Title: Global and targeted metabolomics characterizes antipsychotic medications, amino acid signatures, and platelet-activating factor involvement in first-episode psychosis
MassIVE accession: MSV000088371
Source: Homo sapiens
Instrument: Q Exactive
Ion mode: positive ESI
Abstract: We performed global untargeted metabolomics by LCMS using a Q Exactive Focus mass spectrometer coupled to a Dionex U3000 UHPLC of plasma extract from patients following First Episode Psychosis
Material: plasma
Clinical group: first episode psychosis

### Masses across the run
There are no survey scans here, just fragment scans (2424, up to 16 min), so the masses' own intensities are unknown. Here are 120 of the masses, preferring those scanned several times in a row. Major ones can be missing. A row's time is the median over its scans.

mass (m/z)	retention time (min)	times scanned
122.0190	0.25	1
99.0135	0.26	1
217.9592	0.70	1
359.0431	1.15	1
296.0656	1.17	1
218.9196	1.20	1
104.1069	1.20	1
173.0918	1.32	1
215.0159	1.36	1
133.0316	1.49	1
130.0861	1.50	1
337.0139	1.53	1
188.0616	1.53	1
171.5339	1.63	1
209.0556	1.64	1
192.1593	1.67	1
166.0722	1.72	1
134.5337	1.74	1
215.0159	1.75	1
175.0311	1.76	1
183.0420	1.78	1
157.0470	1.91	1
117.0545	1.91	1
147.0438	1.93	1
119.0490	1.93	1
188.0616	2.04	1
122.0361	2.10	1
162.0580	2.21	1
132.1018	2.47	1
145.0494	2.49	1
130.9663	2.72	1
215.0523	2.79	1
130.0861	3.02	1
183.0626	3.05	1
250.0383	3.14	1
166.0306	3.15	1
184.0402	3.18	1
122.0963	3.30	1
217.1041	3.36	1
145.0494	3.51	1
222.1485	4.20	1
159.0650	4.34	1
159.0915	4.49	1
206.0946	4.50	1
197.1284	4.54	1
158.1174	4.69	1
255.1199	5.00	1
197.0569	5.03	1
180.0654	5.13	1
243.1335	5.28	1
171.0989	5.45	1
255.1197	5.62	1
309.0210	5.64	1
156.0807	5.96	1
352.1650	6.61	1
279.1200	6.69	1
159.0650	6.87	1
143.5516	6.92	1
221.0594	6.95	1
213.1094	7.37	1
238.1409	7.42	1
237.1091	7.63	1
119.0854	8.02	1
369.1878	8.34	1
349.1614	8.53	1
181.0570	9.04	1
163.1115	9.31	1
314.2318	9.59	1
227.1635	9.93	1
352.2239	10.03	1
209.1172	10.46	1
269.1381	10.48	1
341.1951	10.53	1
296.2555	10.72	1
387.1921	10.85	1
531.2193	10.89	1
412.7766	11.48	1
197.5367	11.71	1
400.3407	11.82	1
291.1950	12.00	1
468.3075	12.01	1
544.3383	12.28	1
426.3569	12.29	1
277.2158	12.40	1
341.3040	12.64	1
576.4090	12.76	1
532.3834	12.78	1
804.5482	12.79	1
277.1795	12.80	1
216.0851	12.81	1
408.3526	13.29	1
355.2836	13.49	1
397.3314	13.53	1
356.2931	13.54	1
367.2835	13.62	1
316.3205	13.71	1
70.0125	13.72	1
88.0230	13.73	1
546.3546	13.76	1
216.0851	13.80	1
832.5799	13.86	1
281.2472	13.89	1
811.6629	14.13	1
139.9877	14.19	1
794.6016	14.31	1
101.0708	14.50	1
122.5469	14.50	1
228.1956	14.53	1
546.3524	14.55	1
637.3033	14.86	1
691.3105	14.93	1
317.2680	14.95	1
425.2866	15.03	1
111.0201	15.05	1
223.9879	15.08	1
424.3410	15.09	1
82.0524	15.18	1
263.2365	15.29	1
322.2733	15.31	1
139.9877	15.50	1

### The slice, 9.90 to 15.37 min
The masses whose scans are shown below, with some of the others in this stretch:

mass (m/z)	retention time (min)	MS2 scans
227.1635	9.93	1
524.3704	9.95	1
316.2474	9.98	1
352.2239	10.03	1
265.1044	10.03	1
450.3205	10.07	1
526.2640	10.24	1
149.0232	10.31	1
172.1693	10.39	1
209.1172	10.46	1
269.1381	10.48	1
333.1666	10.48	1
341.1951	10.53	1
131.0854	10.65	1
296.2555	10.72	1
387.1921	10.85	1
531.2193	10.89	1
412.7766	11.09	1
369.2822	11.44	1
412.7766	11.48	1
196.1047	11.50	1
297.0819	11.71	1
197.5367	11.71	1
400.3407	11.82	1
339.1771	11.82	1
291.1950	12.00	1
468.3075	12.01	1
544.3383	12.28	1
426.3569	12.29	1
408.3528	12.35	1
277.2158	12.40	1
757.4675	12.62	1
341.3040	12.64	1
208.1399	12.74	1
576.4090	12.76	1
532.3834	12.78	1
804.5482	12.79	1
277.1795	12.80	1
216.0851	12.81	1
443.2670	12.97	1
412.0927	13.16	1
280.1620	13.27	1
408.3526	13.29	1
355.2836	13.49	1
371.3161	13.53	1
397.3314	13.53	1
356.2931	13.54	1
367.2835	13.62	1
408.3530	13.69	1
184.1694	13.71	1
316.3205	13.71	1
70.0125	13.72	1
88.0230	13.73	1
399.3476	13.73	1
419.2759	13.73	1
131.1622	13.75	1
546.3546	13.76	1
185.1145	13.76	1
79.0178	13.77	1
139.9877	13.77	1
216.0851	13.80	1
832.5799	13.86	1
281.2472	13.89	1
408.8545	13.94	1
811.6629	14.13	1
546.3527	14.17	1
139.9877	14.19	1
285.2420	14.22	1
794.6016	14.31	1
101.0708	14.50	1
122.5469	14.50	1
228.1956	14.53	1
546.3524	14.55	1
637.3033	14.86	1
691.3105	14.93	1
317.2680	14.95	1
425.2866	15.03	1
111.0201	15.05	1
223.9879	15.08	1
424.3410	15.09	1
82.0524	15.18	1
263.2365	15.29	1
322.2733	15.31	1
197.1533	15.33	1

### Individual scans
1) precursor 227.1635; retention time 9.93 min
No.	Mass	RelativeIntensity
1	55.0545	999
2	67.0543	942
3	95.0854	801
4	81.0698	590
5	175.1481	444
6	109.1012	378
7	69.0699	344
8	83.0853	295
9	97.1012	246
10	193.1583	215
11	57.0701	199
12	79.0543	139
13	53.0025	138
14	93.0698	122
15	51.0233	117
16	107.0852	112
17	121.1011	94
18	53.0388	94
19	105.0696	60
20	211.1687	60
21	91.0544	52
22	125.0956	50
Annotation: Ion formula C13H23O3+; adduct and structure open.
Peak formulas, by exact mass: 51.0233 C4H3+ | 53.0025 C3HO+ | 53.0388 C4H5+ | 55.0545 C4H7+ | 57.0701 C4H9+ | 67.0543 C5H7+ | 69.0699 C5H9+ | 79.0543 C6H7+ | 81.0698 C6H9+ | 83.0853 C6H11+ | 91.0544 C7H7+ | 93.0698 C7H9+ | 95.0854 C7H11+ | 97.1012 C7H13+ | 105.0696 C8H9+ | 107.0852 C8H11+ | 109.1012 C8H13+ | 121.1011 C9H13+ | 125.0956 C8H13O+

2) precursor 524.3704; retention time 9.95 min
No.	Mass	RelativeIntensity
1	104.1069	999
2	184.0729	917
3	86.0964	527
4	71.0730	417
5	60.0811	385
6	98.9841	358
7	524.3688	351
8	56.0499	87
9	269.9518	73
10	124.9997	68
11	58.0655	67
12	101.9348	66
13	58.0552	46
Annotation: Lipid: LPC 18:0 (C26H54NO7P, [M+H]+).
Peak formulas, by exact mass: 56.0499 C3H6N+ | 58.0655 C3H8N+ | 60.0811 C3H10N+ | 86.0964 C5H12N+ | 98.9841 H4O4P+ | 104.1069 C5H14NO+ | 124.9997 C2H6O4P+ | 184.0729 C5H15NO4P+ | 524.3688 C26H55NO7P+ precursor

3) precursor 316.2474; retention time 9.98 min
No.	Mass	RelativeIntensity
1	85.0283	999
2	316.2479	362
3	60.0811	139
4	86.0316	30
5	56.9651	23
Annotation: Ion formula C17H34NO4+; adduct and structure open.
Peak formulas, by exact mass: 60.0811 C3H10N+ | 85.0283 C4H5O2+ | 316.2479 C17H34NO4+ precursor

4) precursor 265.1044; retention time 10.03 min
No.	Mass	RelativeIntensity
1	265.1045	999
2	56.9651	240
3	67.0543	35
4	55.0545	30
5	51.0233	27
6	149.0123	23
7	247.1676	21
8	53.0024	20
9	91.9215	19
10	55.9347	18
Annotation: By mass alone: 67.0543 C5H7+, 55.0545 C4H7+, 51.0233 C4H3+.

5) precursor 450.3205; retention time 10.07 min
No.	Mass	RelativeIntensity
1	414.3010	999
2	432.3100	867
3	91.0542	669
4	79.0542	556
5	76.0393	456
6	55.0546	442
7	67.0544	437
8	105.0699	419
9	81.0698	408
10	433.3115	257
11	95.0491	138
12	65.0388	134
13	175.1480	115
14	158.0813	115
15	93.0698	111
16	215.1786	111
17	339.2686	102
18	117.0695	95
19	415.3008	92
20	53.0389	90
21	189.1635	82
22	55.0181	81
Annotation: Ion formula C26H44NO5+; adduct and structure open.
Peak formulas, by exact mass: 53.0389 C4H5+ | 55.0181 C3H3O+ | 55.0546 C4H7+ | 65.0388 C5H5+ | 67.0544 C5H7+ | 76.0393 C2H6NO2+ | 79.0542 C6H7+ | 81.0698 C6H9+ | 91.0542 C7H7+ | 93.0698 C7H9+ | 95.0491 C6H7O+ | 105.0699 C8H9+ | 117.0695 C9H9+ | 158.0813 C7H12NO3+ | 175.1480 C13H19+ | 189.1635 C14H21+ | 215.1786 C16H23+ | 339.2686 C24H35O+ | 414.3010 C26H40NO3+ (2 H2O lost) | 432.3100 C26H42NO4+ (H2O lost)

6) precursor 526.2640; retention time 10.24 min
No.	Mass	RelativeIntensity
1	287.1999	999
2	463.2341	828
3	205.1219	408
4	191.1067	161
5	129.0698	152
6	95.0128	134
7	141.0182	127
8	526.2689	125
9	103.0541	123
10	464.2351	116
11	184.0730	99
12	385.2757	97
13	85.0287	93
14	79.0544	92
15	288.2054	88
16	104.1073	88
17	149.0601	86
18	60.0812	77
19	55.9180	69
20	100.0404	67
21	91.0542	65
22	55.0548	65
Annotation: Ion C26H40NO10+, likely [M+NH4]+ of C26H36O10; structure open.
Peak formulas, by exact mass: 55.0548 C4H7+ | 79.0544 C6H7+ | 85.0287 C4H5O2+ | 91.0542 C7H7+ | 95.0128 C5H3O2+ | 103.0541 C8H7+ | 129.0698 C10H9+ | 141.0182 C6H5O4+ | 149.0601 C9H9O2+ | 191.1067 C12H15O2+ | 205.1219 C13H17O2+ | 287.1999 C19H27O2+ | 463.2341 C25H35O8+ (CH5NO2 lost) | 526.2689 C26H40NO10+ precursor

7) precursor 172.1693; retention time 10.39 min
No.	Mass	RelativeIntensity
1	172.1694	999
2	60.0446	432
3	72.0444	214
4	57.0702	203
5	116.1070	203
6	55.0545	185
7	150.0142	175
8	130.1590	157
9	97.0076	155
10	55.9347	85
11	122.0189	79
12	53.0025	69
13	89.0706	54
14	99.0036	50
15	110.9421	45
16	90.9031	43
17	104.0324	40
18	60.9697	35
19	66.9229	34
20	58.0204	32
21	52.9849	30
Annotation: Ion C10H22NO+, likely [M+H]+ of C10H21NO; structure open.
Peak formulas, by exact mass: 55.0545 C4H7+ | 57.0702 C4H9+ | 60.0446 C2H6NO+ | 72.0444 C3H6NO+ | 116.1070 C6H14NO+ (C4H8 lost) | 130.1590 C8H20N+ (C2H2O lost) | 172.1694 C10H22NO+ precursor

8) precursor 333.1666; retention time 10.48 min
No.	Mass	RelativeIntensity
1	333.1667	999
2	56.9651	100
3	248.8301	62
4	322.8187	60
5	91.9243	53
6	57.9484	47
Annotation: Ion formula C17H26NaO5+; adduct and structure open. Another ion of the same compound would help confirm this.

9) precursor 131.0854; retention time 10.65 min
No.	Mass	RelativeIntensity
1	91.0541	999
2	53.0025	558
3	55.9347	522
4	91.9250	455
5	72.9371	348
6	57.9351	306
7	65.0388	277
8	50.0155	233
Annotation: Ion formula probably C10H11+.

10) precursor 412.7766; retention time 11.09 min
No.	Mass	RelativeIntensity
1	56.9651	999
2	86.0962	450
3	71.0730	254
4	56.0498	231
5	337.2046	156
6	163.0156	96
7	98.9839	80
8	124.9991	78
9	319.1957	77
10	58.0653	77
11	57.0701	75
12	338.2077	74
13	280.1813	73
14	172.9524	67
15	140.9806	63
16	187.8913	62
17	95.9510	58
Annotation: By mass alone: 86.0962 C5H12N+, 58.0653 C3H8N+, 57.0701 C4H9+, 56.0498 C3H6N+.

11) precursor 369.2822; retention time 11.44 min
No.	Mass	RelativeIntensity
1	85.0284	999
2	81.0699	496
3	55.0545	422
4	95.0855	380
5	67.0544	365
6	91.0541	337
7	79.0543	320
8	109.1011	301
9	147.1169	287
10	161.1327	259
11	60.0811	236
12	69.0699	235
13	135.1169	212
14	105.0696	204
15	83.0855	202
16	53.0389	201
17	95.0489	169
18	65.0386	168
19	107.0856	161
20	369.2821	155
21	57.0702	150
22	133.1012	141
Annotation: Ion formula C21H38NO4+; adduct and structure open. The selected precursor is its M+1 isotope peak.

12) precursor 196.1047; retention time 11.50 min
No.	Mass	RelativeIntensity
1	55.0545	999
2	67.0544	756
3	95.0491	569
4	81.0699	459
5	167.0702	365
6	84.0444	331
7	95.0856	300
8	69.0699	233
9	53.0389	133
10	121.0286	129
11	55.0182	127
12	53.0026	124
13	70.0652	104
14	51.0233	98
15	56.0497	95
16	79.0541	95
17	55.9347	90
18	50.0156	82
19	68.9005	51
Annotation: By mass alone: 84.0444 C4H6NO+, 70.0652 C4H8N+, 69.0699 C5H9+, 67.0544 C5H7+, 56.0497 C3H6N+, 55.0545 C4H7+, 55.0182 C3H3O+, 53.0389 C4H5+.

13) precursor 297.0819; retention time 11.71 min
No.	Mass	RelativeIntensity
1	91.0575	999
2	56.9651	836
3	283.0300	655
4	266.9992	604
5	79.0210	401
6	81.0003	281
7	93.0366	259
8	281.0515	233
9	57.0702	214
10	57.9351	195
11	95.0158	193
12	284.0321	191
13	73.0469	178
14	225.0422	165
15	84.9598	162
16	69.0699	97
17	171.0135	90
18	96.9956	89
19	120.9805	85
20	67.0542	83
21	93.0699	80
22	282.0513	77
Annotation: By mass alone: 93.0699 C7H9+, 69.0699 C5H9+, 67.0542 C5H7+, 57.0702 C4H9+.

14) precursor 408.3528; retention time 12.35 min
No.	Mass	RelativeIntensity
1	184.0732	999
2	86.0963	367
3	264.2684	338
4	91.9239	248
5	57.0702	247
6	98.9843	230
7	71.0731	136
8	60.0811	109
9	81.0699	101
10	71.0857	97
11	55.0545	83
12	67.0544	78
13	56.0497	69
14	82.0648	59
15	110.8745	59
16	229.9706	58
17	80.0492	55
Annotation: By mass alone: 86.0963 C5H12N+, 82.0648 C5H8N+, 81.0699 C6H9+, 80.0492 C5H6N+, 71.0857 C5H11+, 67.0544 C5H7+, 60.0811 C3H10N+, 57.0702 C4H9+, 56.0497 C3H6N+, 55.0545 C4H7+.

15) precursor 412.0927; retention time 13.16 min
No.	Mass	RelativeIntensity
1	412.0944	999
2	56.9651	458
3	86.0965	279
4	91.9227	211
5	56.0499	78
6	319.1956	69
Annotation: By mass alone: 86.0965 C5H12N+, 56.0499 C3H6N+.

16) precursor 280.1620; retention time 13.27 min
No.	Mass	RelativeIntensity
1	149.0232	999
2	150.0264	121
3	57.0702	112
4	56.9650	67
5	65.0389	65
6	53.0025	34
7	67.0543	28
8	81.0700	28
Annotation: Ion C16H23O4+, likely [M+H]+ of C16H22O4; structure open. The selected precursor is its M+1 isotope peak.

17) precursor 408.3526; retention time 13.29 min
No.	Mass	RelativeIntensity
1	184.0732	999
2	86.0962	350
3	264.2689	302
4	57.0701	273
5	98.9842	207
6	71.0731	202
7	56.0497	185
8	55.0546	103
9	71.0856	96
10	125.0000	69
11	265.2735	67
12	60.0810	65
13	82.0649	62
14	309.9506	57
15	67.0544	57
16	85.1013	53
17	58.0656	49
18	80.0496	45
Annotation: By mass alone: 86.0962 C5H12N+, 85.1013 C6H13+, 82.0649 C5H8N+, 71.0856 C5H11+, 67.0544 C5H7+, 60.0810 C3H10N+, 57.0701 C4H9+, 56.0497 C3H6N+, 55.0546 C4H7+.

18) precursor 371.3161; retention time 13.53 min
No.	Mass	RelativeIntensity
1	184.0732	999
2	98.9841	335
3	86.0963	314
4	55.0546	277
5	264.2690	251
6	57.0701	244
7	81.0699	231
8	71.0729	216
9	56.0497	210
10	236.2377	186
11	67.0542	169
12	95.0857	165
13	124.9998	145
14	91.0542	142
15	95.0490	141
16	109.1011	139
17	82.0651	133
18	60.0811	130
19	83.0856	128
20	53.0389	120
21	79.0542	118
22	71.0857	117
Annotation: By mass alone: 109.1011 C8H13+, 95.0857 C7H11+, 95.0490 C6H7O+, 91.0542 C7H7+, 86.0963 C5H12N+, 83.0856 C6H11+, 82.0651 C5H8N+, 81.0699 C6H9+, 79.0542 C6H7+, 71.0857 C5H11+, 67.0542 C5H7+, 60.0811 C3H10N+, 57.0701 C4H9+, 56.0497 C3H6N+, 55.0546 C4H7+, 53.0389 C4H5+.

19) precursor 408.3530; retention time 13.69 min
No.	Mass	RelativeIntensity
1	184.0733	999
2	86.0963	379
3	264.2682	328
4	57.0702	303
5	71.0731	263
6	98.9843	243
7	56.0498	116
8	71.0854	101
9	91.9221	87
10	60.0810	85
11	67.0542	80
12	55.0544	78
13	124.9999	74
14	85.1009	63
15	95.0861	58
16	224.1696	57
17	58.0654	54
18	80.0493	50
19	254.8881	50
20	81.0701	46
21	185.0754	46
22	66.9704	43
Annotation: By mass alone: 95.0861 C7H11+, 86.0963 C5H12N+, 85.1009 C6H13+, 80.0493 C5H6N+, 71.0854 C5H11+, 67.0542 C5H7+, 60.0810 C3H10N+, 58.0654 C3H8N+, 57.0702 C4H9+, 56.0498 C3H6N+, 55.0544 C4H7+.

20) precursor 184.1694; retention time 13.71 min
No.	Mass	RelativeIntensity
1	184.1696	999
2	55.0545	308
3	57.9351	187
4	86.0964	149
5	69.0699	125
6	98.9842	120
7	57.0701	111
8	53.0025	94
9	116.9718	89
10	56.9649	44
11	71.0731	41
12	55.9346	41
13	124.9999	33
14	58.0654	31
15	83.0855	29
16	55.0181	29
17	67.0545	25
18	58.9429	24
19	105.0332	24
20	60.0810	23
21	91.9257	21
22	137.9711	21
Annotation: Ion formula probably C11H22NO+.
Peak formulas, by exact mass: 53.0025 C3HO+ | 55.0181 C3H3O+ | 55.0545 C4H7+ | 57.0701 C4H9+ | 58.0654 C3H8N+ | 60.0810 C3H10N+ | 67.0545 C5H7+ | 69.0699 C5H9+ | 83.0855 C6H11+ | 86.0964 C5H12N+ (C6H10O lost) | 184.1696 C11H22NO+ precursor

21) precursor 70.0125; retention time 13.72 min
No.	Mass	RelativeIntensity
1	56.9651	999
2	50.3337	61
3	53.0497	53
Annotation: Likely inorganic or metal-containing ion. A better scan would help confirm this.

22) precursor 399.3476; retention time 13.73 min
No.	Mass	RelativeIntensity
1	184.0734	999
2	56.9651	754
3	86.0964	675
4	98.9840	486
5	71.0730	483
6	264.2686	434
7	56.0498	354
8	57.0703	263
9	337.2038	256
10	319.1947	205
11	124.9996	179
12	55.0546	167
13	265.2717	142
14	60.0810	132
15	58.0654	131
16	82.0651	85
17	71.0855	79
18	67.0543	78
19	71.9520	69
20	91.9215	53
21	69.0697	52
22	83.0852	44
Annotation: By mass alone: 86.0964 C5H12N+, 82.0651 C5H8N+, 71.0855 C5H11+, 69.0697 C5H9+, 67.0543 C5H7+, 60.0810 C3H10N+, 58.0654 C3H8N+, 57.0703 C4H9+, 56.0498 C3H6N+, 55.0546 C4H7+.

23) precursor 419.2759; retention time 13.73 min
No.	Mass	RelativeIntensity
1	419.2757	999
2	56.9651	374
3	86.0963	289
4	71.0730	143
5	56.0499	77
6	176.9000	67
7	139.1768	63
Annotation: By mass alone: 86.0963 C5H12N+, 56.0499 C3H6N+.

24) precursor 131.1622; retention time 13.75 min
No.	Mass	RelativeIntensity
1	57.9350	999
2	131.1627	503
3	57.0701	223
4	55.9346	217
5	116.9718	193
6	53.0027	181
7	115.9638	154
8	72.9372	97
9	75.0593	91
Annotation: Likely inorganic or metal-containing ion. A better scan would help confirm this.

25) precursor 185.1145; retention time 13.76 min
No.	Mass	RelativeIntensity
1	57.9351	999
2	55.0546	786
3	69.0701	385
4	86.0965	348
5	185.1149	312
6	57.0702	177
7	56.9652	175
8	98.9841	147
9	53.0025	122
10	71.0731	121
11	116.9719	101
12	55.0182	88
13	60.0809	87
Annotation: By mass alone: 60.0809 C3H10N+, 57.0702 C4H9+.

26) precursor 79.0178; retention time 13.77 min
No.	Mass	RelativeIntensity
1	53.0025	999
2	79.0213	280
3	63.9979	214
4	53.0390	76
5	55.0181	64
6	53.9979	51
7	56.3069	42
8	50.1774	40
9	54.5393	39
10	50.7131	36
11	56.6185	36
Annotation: Ion formula probably C5H3O+. A better scan would help confirm this.
Peak formulas, by exact mass: 53.0025 C3HO+ (C2H2 lost)

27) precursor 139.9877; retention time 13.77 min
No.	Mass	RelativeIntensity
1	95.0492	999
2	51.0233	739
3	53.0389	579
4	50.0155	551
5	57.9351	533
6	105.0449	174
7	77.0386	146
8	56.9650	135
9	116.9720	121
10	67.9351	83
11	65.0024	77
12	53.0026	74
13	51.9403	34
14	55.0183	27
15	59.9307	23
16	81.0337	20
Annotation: Unknown.

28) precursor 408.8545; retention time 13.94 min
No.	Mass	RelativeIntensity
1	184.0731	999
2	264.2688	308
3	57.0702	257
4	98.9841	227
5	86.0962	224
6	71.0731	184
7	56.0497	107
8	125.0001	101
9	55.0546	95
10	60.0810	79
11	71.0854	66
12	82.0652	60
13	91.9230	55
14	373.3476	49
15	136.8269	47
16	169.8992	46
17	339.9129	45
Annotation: By mass alone: 86.0962 C5H12N+, 82.0652 C5H8N+, 71.0854 C5H11+, 60.0810 C3H10N+, 57.0702 C4H9+, 56.0497 C3H6N+, 55.0546 C4H7+.

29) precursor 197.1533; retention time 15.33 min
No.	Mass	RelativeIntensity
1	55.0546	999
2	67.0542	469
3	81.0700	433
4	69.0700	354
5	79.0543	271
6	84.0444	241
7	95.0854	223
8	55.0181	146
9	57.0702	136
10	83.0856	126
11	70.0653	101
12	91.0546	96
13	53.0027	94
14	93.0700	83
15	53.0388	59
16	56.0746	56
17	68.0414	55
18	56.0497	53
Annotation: By mass alone: 95.0854 C7H11+, 93.0700 C7H9+, 83.0856 C6H11+, 81.0700 C6H9+, 79.0543 C6H7+, 69.0700 C5H9+, 67.0542 C5H7+, 57.0702 C4H9+, 55.0546 C4H7+, 55.0181 C3H3O+, 53.0388 C4H5+.

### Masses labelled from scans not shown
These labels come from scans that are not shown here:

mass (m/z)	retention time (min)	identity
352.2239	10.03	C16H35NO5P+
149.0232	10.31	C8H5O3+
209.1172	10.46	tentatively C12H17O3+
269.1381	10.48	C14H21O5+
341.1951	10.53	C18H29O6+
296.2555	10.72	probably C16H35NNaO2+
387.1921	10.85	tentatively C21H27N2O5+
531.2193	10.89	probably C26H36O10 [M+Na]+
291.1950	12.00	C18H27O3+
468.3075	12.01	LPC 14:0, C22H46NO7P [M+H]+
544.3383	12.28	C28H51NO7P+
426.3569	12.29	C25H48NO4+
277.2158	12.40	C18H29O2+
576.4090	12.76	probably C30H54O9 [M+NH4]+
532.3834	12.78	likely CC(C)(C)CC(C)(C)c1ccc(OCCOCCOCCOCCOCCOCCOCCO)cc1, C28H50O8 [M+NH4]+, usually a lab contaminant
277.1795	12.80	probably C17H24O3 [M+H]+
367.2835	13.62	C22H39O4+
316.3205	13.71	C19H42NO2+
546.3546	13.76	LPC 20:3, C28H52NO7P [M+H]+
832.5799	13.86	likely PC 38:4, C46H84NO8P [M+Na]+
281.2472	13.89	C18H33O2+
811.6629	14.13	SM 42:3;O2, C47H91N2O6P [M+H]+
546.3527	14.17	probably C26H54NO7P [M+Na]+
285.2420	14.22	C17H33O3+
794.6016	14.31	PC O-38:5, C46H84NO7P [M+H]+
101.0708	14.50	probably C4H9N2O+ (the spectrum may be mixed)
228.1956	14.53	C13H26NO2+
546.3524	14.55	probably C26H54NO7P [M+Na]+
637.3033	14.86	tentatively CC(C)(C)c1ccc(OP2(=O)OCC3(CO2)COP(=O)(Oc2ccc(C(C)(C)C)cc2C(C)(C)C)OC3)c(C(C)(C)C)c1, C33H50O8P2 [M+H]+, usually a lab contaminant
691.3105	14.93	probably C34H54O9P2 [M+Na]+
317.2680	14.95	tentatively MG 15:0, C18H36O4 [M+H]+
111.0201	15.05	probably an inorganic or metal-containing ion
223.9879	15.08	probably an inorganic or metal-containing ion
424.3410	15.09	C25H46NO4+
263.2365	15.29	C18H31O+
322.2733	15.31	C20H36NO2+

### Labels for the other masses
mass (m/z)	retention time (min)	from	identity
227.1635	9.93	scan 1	C13H23O3+
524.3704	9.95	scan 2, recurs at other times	LPC 18:0, C26H54NO7P [M+H]+ (perhaps background, or a peak's tail)
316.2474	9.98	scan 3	C17H34NO4+
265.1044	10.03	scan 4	no label
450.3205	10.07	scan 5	C26H44NO5+
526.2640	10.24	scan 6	probably C26H36O10 [M+NH4]+
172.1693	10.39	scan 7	probably C10H21NO [M+H]+
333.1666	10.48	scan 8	probably C17H26NaO5+
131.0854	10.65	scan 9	tentatively C10H11+
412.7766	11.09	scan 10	no label
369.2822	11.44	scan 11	perhaps an isotope peak of C21H38NO4+
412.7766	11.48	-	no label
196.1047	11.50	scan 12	no label
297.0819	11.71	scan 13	no label
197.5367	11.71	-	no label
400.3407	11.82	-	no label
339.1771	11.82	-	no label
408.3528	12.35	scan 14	no label
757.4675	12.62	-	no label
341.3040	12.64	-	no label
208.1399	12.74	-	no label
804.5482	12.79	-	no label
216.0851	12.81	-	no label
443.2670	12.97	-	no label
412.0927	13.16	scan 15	no label
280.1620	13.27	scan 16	perhaps an isotope peak of C16H23O4+
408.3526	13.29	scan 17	no label
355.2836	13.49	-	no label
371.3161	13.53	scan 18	no label
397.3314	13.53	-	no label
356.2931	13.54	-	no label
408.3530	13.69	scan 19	no label
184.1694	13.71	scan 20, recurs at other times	tentatively C11H22NO+ (perhaps background, or a peak's tail)
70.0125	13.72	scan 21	probably an inorganic or metal-containing ion
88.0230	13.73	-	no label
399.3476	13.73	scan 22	no label
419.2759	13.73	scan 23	no label
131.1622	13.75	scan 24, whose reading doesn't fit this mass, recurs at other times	no label (perhaps background, or a peak's tail)
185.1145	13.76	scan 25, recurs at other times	no label (perhaps background, or a peak's tail)
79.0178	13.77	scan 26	tentatively C5H3O+
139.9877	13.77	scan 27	no label
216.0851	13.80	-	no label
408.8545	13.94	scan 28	no label
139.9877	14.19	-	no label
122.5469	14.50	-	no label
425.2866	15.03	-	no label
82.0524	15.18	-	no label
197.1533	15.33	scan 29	no label